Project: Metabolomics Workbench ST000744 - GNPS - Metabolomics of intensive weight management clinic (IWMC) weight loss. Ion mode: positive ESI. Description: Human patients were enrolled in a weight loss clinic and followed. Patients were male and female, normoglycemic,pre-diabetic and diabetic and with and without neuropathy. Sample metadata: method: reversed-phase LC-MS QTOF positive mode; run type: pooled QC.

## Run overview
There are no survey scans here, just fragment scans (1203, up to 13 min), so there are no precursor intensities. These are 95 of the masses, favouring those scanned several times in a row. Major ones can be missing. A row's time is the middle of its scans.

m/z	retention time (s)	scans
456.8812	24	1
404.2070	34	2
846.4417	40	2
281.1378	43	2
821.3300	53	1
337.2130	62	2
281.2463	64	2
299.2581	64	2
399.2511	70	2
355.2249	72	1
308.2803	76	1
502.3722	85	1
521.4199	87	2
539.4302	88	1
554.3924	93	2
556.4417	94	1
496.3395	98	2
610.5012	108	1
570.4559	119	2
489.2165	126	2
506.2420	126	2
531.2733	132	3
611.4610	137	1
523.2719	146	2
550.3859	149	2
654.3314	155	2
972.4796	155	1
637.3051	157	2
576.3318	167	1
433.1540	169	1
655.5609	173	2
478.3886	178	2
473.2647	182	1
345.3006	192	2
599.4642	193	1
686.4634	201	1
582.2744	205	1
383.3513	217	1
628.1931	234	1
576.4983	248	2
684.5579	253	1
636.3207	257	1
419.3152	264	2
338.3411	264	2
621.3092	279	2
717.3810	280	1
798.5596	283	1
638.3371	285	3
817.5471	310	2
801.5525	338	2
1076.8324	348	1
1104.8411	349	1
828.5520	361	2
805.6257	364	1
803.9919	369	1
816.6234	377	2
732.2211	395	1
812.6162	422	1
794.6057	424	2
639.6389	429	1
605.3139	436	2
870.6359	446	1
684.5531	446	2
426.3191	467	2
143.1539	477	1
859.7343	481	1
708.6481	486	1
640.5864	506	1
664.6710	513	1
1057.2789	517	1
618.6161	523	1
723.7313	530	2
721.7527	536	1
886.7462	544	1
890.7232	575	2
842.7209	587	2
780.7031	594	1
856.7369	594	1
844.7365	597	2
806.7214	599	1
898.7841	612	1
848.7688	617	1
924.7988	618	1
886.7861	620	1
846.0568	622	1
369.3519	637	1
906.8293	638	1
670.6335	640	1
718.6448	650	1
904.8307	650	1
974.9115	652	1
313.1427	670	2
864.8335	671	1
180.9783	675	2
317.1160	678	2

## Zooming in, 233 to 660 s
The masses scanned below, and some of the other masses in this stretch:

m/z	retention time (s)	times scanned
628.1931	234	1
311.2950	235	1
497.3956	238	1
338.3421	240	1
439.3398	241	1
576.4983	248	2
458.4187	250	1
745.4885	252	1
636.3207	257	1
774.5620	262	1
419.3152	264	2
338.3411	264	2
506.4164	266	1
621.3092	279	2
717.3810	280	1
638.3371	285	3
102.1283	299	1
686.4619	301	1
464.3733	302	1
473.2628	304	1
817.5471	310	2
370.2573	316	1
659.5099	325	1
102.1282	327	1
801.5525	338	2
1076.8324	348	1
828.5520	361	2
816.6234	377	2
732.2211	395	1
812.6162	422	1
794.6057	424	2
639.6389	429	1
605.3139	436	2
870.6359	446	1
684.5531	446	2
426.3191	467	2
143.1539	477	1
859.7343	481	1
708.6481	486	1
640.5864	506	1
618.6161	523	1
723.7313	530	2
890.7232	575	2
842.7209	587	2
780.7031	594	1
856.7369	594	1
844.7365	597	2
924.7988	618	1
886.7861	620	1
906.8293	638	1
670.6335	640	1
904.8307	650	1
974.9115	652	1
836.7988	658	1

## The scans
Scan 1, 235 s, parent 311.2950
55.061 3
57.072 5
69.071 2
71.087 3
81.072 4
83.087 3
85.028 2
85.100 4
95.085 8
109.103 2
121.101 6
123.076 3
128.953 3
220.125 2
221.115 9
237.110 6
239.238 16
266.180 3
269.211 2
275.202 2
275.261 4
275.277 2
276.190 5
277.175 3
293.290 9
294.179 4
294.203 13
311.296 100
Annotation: Composition C20H39O2+; not identified further. This scan alone may not settle the call.

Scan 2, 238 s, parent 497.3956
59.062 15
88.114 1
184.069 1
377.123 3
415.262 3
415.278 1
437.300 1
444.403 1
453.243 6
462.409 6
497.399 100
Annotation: Best ion formula, uncertain: C28H53N2O5+. This ion alone may not settle the call.

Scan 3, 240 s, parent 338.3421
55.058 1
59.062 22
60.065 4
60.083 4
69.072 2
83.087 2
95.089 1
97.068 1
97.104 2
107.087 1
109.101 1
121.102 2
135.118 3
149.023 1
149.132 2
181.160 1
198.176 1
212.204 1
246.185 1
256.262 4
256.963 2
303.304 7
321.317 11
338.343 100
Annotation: Composition C22H44NO+; not identified further.

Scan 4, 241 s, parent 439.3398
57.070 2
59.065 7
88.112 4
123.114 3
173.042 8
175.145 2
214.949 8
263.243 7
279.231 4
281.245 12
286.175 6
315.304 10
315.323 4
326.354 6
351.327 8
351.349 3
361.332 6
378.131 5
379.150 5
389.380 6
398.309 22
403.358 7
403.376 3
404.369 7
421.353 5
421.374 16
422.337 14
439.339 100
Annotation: Best ion formula, uncertain: C26H47O5+. This ion alone may not settle the call.

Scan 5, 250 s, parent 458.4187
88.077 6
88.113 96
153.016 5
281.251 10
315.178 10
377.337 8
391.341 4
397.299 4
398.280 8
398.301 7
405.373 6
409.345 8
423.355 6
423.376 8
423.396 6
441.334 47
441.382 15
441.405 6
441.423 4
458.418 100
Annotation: Fragments with one fitting formula: 88.113 C5H14N+, 88.077 C4H10NO+. No confident formula. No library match.

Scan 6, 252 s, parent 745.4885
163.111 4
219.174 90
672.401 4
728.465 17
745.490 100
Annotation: [M+NH4]+ of C44H61N3O6; best candidate, uncertain: CC(C)(C)c1cc(Cn2c(=O)n(Cc3cc(C(C)(C)C)c(O)c(C(C)(C)C)c3)c(=O)n(Cc3cc(C(C)(C)C)c(O)c(C(C)(C)C)c3)c2=O)ccc1O. Estimated probability 0.67. Likely class: Benzene and substituted derivatives.
Structure candidates for C44H61N3O6 [M+NH4]+, most likely first: 67% CC(C)(C)c1cc(Cn2c(=O)n(Cc3cc(C(C)(C)C)c(O)c(C(C)(C)C)c3)c(=O)n(Cc3cc(C(C)(C)C)c(O)c(C(C)(C)C)c3)c2=O)ccc1O; 33% none of these
Assigned peaks: m/z 163.111 C11H15O+; m/z 219.174 C15H23O+; m/z 672.401 C40H54N3O6+; m/z 728.465 C44H62N3O6+; m/z 745.490 precursor

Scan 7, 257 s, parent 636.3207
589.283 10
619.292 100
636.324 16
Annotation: Tentative formulas, best first: C29H50NO14+ 0.68; C42H42N3O3+ 0.15. The first would be C29H46O14 as [M+NH4]+. If C29H50NO14+: assigned ions: 619.292 C29H47O14+, 589.283 C28H45O13+. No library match.

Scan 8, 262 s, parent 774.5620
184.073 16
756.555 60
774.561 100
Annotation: A weak lead: PS O-36:2, C42H80NO9P, [M+H]+. Estimated probability 0.53.
Assigned peaks: m/z 184.073 C5H15NO4P+; m/z 756.555 C42H79NO8P+; m/z 774.561 precursor

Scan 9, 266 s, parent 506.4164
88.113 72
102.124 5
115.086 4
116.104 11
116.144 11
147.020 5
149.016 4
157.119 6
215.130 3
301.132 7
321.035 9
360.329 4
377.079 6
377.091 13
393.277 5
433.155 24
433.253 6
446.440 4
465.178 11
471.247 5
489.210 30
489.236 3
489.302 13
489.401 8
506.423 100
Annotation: Fragments with one fitting formula: 116.144 C7H18N+, 115.086 C5H11N2O+, 88.113 C5H14N+. No confident formula. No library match.

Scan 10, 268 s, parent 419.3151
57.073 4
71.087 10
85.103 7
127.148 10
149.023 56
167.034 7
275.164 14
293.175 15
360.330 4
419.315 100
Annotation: Likely Diisononyl phthalate, CC(C)CCCCCCOC(=O)c1ccccc1C(=O)OCCCCCCC(C)C or a close isomer (C26H42O4, [M+H]+). Estimated probability 0.76. Likely class: Benzene and substituted derivatives.
Assigned peaks: m/z 127.148 C9H19+; m/z 149.023 C8H5O3+; m/z 167.034 C8H7O4+; m/z 275.164 C17H23O3+; m/z 293.175 C17H25O4+; m/z 419.315 precursor

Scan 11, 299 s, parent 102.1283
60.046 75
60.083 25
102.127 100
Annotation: Best ion formula, uncertain: C6H16N+.

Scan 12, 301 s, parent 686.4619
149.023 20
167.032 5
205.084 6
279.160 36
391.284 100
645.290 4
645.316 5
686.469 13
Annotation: Best ion formula, uncertain: C40H64NO8+. This ion alone may not settle the call. Estimated probability 0.65.
Assigned peaks: m/z 149.023 C8H5O3+; m/z 279.160 C16H23O4+; m/z 391.284 C24H39O4+; m/z 686.469 precursor

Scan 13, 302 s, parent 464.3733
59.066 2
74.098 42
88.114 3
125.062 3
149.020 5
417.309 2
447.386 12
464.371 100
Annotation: Best ion formula, uncertain: C28H50NO4+. This scan alone may not settle the call.

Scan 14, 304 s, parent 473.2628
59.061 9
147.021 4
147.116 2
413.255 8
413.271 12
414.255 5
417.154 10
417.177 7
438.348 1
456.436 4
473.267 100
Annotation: Fragments with one fitting formula: 147.116 C11H15+, 59.061 C2H7N2+. No confident formula. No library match.

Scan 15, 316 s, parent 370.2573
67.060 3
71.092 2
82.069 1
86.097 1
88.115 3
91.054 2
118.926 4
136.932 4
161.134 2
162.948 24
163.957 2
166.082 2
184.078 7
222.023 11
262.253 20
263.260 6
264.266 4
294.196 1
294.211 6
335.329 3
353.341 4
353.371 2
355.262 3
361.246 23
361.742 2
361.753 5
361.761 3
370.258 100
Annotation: Fragments with one fitting formula: 91.054 C7H7+, 86.097 C5H12N+. No confident formula. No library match.

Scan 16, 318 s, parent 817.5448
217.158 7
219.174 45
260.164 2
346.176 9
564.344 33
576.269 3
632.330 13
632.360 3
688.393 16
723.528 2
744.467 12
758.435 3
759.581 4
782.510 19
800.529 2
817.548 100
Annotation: C48H73N4O7+; most likely C48H69N3O7 as [M+NH4]+. No structure assigned. Estimated probability 0.74. Likely class: Benzene and substituted derivatives.
Structure candidates for C48H69N3O7 [M+NH4]+, most likely first: 12% CC(C)(C)c1cc(Cn2c(=O)n(Cc3cc(C(C)(C)C)c(O)c(C(C)(C)C)c3)c(=O)n(C(O)c3cc(C(C)(C)C)c(O)c(C(C)(C)C)c3)c2=O)cc(C(C)(C)C)c1O (in silico); 4% CC(C)(C)c1cc(Cn2c(=O)n(Cc3cc(C(C)(C)C)c(O)c(C(C)(C)C)c3)c(=O)n(Cc3cc(C(C)(C)C)c(O)c(C(C)(C)CO)c3)c2=O)cc(C(C)(C)C)c1O (in silico); 84% none of these
Assigned peaks: m/z 217.158 C15H21O+; m/z 219.174 C15H23O+; m/z 260.164 C16H22NO2+; m/z 346.176 C18H24N3O4+; m/z 564.344 C33H46N3O5+; m/z 576.269 C32H38N3O7+; m/z 632.330 C36H46N3O7+; m/z 632.360 C38H50NO7+; m/z 688.393 C40H54N3O7+; m/z 723.528 C44H71N2O6+; m/z 744.467 C45H64N2O7+•; m/z 782.510 C48H68N3O6+; m/z 817.548 precursor

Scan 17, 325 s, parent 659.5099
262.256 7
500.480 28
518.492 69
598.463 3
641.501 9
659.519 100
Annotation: Mass differences fit H2O to 641.501, C2H8NO4P to 518.492. No confident formula. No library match.

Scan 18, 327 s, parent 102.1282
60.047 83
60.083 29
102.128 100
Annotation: Best ion formula, uncertain: C6H16N+.

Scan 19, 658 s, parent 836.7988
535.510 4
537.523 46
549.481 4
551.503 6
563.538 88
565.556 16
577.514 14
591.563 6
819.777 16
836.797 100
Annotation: TG O-50:1, C53H102O5, [M+NH4]+ (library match). Compound class: ether triacylglycerol.
Assigned peaks: m/z 535.510 C35H67O3+; m/z 537.523 C35H69O3+; m/z 551.503 C35H67O4+; m/z 563.538 C37H71O3+; m/z 565.556 C37H73O3+; m/z 836.797 precursor

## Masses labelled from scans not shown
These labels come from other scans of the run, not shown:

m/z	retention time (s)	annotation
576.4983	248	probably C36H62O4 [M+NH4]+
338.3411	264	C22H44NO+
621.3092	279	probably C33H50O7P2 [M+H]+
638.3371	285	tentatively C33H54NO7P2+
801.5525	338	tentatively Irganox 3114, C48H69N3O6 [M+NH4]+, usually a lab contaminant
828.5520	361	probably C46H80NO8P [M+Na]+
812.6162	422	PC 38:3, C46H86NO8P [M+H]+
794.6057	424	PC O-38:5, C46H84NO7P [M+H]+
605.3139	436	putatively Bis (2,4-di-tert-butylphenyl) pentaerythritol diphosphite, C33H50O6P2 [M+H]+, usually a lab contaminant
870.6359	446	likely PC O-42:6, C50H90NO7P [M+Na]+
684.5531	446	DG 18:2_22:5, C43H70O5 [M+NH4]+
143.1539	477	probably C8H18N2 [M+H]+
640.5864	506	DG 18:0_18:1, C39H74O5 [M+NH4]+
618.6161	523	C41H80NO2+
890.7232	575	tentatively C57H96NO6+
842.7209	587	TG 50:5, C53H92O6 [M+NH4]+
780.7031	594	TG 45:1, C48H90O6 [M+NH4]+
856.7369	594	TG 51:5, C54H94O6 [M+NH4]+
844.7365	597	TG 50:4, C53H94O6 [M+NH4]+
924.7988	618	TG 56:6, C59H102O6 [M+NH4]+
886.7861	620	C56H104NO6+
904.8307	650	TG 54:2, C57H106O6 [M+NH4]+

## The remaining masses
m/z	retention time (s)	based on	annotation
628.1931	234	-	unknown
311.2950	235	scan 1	probably C20H39O2+
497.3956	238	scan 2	tentatively C28H53N2O5+
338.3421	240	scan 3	probably C22H44NO+
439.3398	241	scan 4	tentatively C26H47O5+
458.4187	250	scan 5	unknown
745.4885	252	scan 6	tentatively CC(C)(C)c1cc(Cn2c(=O)n(Cc3cc(C(C)(C)C)c(O)c(C(C)(C)C)c3)c(=O)n(Cc3cc(C(C)(C)C)c(O)c(C(C)(C)C)c3)c2=O)ccc1O, C44H61N3O6 [M+NH4]+, usually a lab contaminant
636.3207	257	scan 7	unknown
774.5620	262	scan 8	tentatively PS O-36:2, C42H80NO9P [M+H]+
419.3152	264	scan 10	likely Diisononyl phthalate or an isomer, C26H42O4 [M+H]+, usually a lab contaminant
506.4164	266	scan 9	unknown
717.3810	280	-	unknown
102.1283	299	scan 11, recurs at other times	tentatively C6H16N+ (perhaps background, or a peak's tail)
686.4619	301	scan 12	tentatively C40H64NO8+
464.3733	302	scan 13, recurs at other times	tentatively C28H50NO4+ (perhaps background, or a peak's tail)
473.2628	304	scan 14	unknown
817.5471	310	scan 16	probably C48H69N3O7 [M+NH4]+
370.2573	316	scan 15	unknown
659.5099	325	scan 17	unknown
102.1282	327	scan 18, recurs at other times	tentatively C6H16N+ (perhaps background, or a peak's tail)
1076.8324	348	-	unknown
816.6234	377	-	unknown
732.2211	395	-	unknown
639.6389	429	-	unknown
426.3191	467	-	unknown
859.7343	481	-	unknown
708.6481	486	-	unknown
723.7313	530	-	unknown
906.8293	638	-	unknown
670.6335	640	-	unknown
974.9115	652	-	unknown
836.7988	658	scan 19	putatively TG O-50:1, C53H102O5 [M+NH4]+